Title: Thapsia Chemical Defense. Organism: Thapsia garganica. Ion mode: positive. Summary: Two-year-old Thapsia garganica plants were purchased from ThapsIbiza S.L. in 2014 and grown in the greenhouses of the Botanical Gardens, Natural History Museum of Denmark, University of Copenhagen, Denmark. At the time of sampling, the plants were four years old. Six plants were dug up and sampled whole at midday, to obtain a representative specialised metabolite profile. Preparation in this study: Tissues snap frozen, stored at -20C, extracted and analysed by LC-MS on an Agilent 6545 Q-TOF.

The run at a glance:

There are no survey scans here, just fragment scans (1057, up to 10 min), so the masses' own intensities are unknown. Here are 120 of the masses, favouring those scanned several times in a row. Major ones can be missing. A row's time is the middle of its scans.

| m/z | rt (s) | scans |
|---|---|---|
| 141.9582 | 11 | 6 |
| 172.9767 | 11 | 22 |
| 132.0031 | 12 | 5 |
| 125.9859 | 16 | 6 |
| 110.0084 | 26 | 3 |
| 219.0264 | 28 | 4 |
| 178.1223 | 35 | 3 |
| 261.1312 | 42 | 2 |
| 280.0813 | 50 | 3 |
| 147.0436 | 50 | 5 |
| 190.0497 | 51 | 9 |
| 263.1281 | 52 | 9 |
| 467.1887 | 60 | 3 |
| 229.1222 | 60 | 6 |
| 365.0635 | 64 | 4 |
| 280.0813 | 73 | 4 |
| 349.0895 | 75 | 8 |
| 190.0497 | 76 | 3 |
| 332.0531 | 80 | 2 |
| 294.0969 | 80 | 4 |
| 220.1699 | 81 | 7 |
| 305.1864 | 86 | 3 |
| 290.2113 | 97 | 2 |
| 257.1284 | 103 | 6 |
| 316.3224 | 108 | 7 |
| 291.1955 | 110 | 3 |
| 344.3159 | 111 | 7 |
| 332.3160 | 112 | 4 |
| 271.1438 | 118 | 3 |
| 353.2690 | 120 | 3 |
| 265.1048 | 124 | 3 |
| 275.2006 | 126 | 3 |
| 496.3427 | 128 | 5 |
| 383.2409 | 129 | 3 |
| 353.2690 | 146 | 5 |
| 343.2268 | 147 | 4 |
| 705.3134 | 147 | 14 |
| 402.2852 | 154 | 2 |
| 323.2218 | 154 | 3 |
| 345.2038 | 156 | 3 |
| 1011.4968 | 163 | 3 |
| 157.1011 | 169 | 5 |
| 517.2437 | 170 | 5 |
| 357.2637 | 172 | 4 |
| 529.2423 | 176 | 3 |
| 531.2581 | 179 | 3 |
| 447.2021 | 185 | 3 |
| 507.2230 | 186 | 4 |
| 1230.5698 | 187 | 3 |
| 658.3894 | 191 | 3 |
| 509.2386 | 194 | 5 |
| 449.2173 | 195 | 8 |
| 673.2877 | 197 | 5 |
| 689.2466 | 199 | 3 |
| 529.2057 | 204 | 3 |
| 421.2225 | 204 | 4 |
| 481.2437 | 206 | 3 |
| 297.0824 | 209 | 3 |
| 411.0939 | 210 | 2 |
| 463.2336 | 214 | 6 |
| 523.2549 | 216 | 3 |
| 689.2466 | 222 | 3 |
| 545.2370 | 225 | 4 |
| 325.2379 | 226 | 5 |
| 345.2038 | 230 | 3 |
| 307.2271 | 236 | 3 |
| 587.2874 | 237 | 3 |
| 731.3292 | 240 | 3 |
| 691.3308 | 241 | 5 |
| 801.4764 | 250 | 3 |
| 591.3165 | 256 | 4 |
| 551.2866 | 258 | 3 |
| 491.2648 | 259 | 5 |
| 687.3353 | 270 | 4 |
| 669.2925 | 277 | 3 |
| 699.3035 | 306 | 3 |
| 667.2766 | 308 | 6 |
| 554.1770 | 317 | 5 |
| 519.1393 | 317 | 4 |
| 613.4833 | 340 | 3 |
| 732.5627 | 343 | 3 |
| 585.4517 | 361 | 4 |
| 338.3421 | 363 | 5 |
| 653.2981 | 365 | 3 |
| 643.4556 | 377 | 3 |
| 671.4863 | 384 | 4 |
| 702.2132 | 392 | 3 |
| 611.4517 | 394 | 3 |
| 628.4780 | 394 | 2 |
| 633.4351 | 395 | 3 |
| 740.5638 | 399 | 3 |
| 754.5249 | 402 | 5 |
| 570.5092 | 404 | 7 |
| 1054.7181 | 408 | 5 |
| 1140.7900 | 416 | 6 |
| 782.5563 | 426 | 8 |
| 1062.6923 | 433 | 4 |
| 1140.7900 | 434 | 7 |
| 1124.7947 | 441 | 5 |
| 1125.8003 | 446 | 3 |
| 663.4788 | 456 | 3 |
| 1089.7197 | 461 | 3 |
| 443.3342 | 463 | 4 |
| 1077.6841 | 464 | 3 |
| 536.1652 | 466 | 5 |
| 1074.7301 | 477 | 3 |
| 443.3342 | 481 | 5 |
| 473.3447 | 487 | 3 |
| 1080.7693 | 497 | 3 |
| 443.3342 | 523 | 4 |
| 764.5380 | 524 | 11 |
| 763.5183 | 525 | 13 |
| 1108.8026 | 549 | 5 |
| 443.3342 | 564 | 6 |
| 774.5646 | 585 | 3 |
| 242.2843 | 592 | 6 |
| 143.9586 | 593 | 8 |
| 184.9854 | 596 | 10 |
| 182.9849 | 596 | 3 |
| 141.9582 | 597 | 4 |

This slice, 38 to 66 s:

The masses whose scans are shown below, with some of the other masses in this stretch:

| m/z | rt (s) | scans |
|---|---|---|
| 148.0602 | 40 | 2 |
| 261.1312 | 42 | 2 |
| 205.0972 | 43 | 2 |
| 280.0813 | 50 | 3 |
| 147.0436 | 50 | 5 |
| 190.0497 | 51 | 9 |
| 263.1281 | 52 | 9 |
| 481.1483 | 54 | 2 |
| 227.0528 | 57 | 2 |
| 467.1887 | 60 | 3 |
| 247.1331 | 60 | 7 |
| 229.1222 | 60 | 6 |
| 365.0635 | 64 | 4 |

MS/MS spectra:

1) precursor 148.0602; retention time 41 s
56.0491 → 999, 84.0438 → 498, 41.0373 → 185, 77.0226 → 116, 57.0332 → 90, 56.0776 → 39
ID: Composition C5H10NO4+; not identified further. Confidence 1.00. Likely class: Carboxylic acids and derivatives.

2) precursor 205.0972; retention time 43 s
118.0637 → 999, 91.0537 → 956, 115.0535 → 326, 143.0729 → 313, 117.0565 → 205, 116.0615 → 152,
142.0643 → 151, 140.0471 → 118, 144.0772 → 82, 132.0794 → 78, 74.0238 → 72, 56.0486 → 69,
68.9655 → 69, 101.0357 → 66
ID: Likely formula C11H12N2O2 ([M+H]+, ion C11H13N2O2+). Confidence 0.94.

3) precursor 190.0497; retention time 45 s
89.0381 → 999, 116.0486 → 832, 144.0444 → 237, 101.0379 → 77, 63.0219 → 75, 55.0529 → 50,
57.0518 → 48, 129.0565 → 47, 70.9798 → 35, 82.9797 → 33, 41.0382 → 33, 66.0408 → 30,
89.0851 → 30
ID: C10H7NO3, seen as [M+H]+. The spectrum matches Kynurenic acid, O=C(O)c1cc(O)c2ccccc2n1 (MSI level 2).

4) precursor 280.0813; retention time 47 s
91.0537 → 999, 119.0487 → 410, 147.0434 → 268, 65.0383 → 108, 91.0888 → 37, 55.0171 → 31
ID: Peaks explained: 147.0434 C9H7O2+, 119.0487 C8H7O+, 91.0537 C7H7+. Composition C13H14NO6+; not identified further. Confidence 0.99.

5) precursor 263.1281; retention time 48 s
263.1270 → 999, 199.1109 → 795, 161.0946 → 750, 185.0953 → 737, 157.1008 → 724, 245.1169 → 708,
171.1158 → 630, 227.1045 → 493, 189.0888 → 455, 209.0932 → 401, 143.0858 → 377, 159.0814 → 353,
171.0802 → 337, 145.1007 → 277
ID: Composition C15H19O4+; not identified further. Confidence 1.00.

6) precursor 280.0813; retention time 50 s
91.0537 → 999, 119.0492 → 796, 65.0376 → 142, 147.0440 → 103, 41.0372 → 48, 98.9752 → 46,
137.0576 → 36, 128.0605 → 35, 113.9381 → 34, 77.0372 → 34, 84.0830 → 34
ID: Composition C13H14NO6+; not identified further. Confidence 0.99. Likely class: Carboxylic acids and derivatives.

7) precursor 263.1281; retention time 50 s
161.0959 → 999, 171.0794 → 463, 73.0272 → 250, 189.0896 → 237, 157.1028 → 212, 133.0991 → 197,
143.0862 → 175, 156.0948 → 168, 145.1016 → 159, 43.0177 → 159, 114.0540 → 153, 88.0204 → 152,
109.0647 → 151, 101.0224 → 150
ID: Assigned ions: 171.0794 C12H11O+, 161.0959 C11H13O+, 73.0272 C3H5O2+. Likely formula C15H18O4 ([M+H]+, ion C15H19O4+). Confidence 0.92.
Ranked candidates for C15H18O4 [M+H]+: 8% Austricine, CC1=CC(=O)C2=C(C)CC(O)C3C(C)C(=O)OC3C12 | 7% CC1=C2C3OC(=O)C(C)C3C3OC3C2(C)CCC1=O | 5% CC1=C2C(=O)C=C(CO)C2C2OC(=O)C(C)C2CC1 | 4% 1beta,10beta-Epoxydesacetoxymatricarin, CC1=CC(=O)C23OC2(C)CCC2C(C)C(=O)OC2C13 | 76% not listed

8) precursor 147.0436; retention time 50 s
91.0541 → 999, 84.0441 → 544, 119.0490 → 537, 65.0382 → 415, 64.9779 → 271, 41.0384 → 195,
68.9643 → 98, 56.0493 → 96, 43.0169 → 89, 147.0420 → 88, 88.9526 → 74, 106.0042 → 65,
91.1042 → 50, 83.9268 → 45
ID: Fragments: 119.0490 C8H7O+, 91.0541 C7H7+. Composition C9H7O2+; not identified further. Confidence 1.00.

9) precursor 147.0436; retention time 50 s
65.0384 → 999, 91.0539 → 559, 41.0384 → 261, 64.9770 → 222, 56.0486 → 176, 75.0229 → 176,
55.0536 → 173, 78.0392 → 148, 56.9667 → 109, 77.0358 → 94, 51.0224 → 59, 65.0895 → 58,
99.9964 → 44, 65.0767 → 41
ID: Composition C9H7O2+; not identified further. Confidence 0.97.

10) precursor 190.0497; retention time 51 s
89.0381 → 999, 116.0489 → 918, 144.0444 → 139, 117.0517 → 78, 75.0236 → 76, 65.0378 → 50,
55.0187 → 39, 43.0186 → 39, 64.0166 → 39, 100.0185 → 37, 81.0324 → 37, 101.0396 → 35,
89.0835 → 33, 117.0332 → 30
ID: Fragments: 144.0444 C9H6NO+, 116.0489 C8H6N+, 89.0381 C7H5+, 65.0378 C5H5+. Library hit: Kynurenic acid; C10H7NO3; [M+H]+; O=C(O)c1cc(O)c2ccccc2n1.

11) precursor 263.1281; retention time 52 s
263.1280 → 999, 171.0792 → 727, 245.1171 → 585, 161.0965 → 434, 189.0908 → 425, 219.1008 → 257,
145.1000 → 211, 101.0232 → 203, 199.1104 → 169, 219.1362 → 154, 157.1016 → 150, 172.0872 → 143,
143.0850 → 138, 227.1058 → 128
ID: Fragment formulas: 245.1171 C15H17O3+, 219.1008 C13H15O3+, 189.0908 C12H13O2+, 171.0792 C12H11O+, 161.0965 C11H13O+, 145.1000 C11H13+. Composition C15H19O4+; not identified further. Confidence 1.00.

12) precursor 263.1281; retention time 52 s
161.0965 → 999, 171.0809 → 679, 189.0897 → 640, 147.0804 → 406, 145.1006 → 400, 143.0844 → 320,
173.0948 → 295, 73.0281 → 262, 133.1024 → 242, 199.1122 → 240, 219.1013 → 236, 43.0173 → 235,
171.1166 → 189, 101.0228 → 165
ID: Fragments: 171.0809 C12H11O+, 161.0965 C11H13O+. Composition C15H19O4+; not identified further. Confidence 1.00.

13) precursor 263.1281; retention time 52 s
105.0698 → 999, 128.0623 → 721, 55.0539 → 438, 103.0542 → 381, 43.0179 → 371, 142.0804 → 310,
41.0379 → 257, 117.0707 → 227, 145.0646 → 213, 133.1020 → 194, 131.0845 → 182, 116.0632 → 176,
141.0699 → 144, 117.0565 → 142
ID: Fragment formulas: 105.0698 C8H9+, 103.0542 C8H7+, 55.0539 C4H7+. Likely formula C15H18O4 ([M+H]+, ion C15H19O4+). Confidence 0.90.

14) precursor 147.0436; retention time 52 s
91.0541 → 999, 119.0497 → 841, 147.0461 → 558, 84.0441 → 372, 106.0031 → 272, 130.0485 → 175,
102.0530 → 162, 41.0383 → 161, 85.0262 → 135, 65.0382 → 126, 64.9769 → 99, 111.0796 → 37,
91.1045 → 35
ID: Precursor loses CO to 119.0497. Low-mass fragments fit 91.0541 C7H7+, 84.0441 C4H6NO+, 65.0382 C5H5+, 41.0383 C3H5+. Commonly read as 91.0541 (benzyl or tropylium), 84.0441 (glutamate or glutamine fragment), though other structures fit.

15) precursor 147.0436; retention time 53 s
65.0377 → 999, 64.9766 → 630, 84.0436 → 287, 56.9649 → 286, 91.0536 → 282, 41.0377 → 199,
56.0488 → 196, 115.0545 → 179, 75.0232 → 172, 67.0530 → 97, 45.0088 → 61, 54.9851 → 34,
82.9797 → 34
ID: Composition C9H7O2+; not identified further.

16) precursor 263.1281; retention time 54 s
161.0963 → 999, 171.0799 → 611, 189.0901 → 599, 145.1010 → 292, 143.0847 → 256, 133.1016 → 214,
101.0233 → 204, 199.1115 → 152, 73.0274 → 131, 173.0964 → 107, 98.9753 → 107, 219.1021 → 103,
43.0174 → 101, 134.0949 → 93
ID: Composition C15H19O4+; not identified further. Confidence 1.00.

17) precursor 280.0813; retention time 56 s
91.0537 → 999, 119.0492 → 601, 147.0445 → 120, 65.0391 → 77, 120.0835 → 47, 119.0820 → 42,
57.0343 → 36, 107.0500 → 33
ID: Composition C13H14NO6+; not identified further. Confidence 0.99. Likely class: Carboxylic acids and derivatives.

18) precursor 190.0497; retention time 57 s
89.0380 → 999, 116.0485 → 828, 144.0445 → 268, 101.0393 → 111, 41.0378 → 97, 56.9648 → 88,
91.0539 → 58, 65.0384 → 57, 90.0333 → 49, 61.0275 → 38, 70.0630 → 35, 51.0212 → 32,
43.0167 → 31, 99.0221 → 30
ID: C10H7NO3, seen as [M+H]+. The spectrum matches Kynurenic acid, O=C(O)c1cc(O)c2ccccc2n1 (MSI level 2). (Quinolines and derivatives)

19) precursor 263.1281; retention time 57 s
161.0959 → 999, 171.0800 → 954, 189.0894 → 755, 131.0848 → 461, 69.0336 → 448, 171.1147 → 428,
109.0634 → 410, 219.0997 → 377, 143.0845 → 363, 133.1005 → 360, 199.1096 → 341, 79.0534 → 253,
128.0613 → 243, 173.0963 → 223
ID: Precursor loses C5H8O4 to 131.0848. Low-mass fragments fit 133.1005 C10H13+, 131.0848 C10H11+. Tentative formulas, best first: C15H19O4+, score 0.79. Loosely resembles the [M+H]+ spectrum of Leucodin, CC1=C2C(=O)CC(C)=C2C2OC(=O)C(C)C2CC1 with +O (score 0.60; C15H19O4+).

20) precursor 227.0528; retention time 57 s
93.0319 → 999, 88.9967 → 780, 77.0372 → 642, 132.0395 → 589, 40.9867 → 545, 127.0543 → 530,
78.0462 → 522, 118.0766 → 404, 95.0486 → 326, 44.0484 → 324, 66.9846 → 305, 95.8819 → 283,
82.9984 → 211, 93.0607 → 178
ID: Ion formula probably C8H12NaO6+. A better scan would help confirm this.

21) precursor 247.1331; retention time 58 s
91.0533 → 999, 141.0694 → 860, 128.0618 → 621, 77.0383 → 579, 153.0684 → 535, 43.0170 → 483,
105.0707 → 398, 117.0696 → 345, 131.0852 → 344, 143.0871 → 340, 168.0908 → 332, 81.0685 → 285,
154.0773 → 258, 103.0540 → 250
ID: Likely formula C15H18O3 ([M+H]+, ion C15H19O3+). Confidence 0.91.

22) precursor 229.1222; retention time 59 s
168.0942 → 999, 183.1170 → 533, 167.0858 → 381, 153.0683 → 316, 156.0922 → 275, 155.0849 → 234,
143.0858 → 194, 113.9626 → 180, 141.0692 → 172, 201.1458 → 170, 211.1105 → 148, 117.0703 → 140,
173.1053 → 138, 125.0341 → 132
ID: Elutes with scan 21, and together they fit one molecule, C15H18O3, as [M+H]+ there and [M+H-H2O]+ here. That would make the ion C15H17O2+.
Ranked candidates for C15H16O2 [M+H]+: 8% Chamazulenecarboxylic acid, Cc1ccc(C(C)C(=O)O)cc2c(C)ccc1-2 | 6% C=C1C(=O)OC2c3c(C)ccc(C)c3CCC12 | 3% Cc1ccc(C)c2c1CCC1=CC(=O)OC1C2 | 83% not listed

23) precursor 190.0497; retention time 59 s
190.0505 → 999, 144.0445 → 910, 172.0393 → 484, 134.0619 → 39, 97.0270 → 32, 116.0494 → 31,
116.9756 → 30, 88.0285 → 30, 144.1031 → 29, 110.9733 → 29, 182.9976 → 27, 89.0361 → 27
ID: Precursor loses H2O to 172.0393, CH2O2 to 144.0445. Peaks explained: 172.0393 C10H6NO2+, 144.0445 C9H6NO+. [M+H]+ of C10H7NO3, probably Kynurenic acid, O=C(O)c1cc(=O)c2ccccc2[nH]1. Confidence 0.76.
Ranked candidates for C10H7NO3 [M+H]+: 76% Kynurenic acid, O=C(O)c1cc(=O)c2ccccc2[nH]1 | 4% 8-hydroxy-2-quinolinecarboxylic acid, O=C(O)c1ccc2cccc(O)c2n1 | 20% not listed

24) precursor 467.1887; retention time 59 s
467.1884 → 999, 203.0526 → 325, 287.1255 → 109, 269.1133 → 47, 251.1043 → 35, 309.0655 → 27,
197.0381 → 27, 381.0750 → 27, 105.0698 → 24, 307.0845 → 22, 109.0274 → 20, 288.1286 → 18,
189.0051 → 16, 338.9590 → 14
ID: Likely formula C21H32O10 ([M+Na]+, ion C21H32NaO10+). Confidence 0.92.

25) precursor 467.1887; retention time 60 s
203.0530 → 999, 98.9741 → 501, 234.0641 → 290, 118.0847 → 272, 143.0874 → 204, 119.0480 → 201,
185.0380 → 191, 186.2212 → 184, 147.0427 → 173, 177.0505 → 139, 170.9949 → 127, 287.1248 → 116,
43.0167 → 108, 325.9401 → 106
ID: Precursor loses C6H12O6 to 287.1248. Peaks explained: 177.0505 C8H10NaO3+, 147.0427 C9H7O2+, 119.0480 C8H7O+. Ion formula probably C21H32NaO10+. Confidence 0.83.

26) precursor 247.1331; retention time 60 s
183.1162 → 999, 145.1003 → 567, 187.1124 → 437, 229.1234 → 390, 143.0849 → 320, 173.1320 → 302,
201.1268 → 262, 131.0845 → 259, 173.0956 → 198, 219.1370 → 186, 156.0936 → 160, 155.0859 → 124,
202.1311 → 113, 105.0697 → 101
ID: Fragments: 229.1234 C15H17O2+, 187.1124 C13H15O+, 183.1162 C14H15+, 173.1320 C13H17+, 145.1003 C11H13+, 143.0849 C11H11+. Composition C15H19O3+; not identified further. Confidence 1.00.

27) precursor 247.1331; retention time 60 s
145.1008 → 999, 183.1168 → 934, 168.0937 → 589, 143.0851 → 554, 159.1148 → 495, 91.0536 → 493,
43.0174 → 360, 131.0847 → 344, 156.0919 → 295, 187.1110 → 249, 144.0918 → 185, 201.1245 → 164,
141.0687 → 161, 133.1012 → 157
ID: Composition C15H19O3+; not identified further. Confidence 1.00.

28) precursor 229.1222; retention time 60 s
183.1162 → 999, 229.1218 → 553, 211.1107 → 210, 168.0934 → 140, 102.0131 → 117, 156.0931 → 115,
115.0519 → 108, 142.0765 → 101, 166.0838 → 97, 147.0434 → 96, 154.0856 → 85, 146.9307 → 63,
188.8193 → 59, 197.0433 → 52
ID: Appears at about the same time as scan 21, and the two masses fit one molecule, C15H18O3, as [M+H]+ there and [M+H-H2O]+ here. That would make the ion C15H17O2+.
Ranked candidates: 11% C=C1C(=O)OC2Cc3c(C)ccc(C)c3CC12 as [M+H]+ | 9% C=C1C(=O)OC2c3c(C)ccc(C)c3CCC12 as [M+H]+ | 3% C=C1C(=O)OC2CC(C)(O)C3=CCC(C)(O)C3CC12 as [M+H-2H2O]+ | 77% not listed

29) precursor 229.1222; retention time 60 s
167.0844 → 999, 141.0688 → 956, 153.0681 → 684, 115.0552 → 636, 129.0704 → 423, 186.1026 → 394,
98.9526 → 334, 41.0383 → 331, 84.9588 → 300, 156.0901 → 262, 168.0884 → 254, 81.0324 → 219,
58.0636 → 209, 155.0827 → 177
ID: Elutes with scan 21, and together they fit one molecule, C15H18O3, as [M+H]+ there and [M+H-H2O]+ here. So this ion is probably C15H17O2+.

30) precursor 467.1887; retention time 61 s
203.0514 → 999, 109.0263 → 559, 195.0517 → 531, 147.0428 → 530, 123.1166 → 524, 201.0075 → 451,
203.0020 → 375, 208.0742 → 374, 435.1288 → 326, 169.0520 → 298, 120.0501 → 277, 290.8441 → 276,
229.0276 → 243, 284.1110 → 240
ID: Ion formula probably C21H32NaO10+. A better scan would help confirm this. Confidence 0.69.

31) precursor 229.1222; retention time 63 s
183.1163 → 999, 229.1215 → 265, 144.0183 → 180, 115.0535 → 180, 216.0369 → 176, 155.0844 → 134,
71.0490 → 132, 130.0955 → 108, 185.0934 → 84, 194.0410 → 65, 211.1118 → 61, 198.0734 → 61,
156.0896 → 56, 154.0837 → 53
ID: Comes out with scan 21, and together they fit one molecule, C15H18O3, as [M+H]+ there and [M+H-H2O]+ here. That would make the ion C15H17O2+.

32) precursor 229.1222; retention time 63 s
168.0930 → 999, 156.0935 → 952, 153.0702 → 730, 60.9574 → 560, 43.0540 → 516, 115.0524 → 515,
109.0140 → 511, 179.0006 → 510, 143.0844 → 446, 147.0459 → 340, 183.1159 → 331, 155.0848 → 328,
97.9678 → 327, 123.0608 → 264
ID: Elutes with scan 21, and together they fit one molecule, C15H18O3, as [M+H]+ there and [M+H-H2O]+ here. That would make the ion C15H17O2+.
Ranked candidates for C15H16O2 [M+H]+: 21% Chamazulenecarboxylic acid, Cc1ccc(C(C)C(=O)O)cc2c(C)ccc1-2 | 5% 2-(6,7-dimethylnaphthalen-2-yl)propanoic acid, Cc1cc2ccc(C(C)C(=O)O)cc2cc1C | 5% C=C1C(=O)OC2Cc3c(C)ccc(C)c3CC12 | 69% not listed

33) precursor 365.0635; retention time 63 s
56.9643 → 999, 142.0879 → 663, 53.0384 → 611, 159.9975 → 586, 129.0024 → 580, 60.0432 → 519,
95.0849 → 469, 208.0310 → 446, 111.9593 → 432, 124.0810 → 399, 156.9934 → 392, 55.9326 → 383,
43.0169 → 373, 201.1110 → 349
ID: Ion formula probably C15H18KO8+. This ion alone may not settle the call. Much of the strong signal is not assigned to this ion.

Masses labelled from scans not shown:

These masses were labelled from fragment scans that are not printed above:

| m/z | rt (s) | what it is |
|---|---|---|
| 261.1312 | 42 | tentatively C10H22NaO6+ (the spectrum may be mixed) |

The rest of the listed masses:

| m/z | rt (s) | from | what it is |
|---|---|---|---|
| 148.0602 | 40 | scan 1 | C5H10NO4+ |
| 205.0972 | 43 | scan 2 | probably C11H12N2O2 [M+H]+ |
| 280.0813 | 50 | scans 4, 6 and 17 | C13H14NO6+ |
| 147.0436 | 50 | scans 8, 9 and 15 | C9H7O2+ |
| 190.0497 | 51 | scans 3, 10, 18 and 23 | putatively Kynurenic acid, C10H7NO3 [M+H]+ |
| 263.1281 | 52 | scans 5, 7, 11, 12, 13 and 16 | probably C15H18O4 [M+H]+ |
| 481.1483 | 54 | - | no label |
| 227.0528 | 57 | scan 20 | tentatively C8H12NaO6+ |
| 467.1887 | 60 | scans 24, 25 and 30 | probably C21H32O10 [M+Na]+ |
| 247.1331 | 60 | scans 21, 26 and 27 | probably C15H18O3 [M+H]+ |
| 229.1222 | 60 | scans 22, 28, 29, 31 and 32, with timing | probably [M+H-H2O]+ of the molecule that gives 247.1331 (C15H18O3) |
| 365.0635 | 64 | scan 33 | tentatively C15H18KO8+ (the spectrum may be mixed) |

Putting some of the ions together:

- At 60 s, 2 masses probably come from one molecule, C15H18O3: 247.1331 [M+H]+ and 229.1222 [M+H-H2O]+.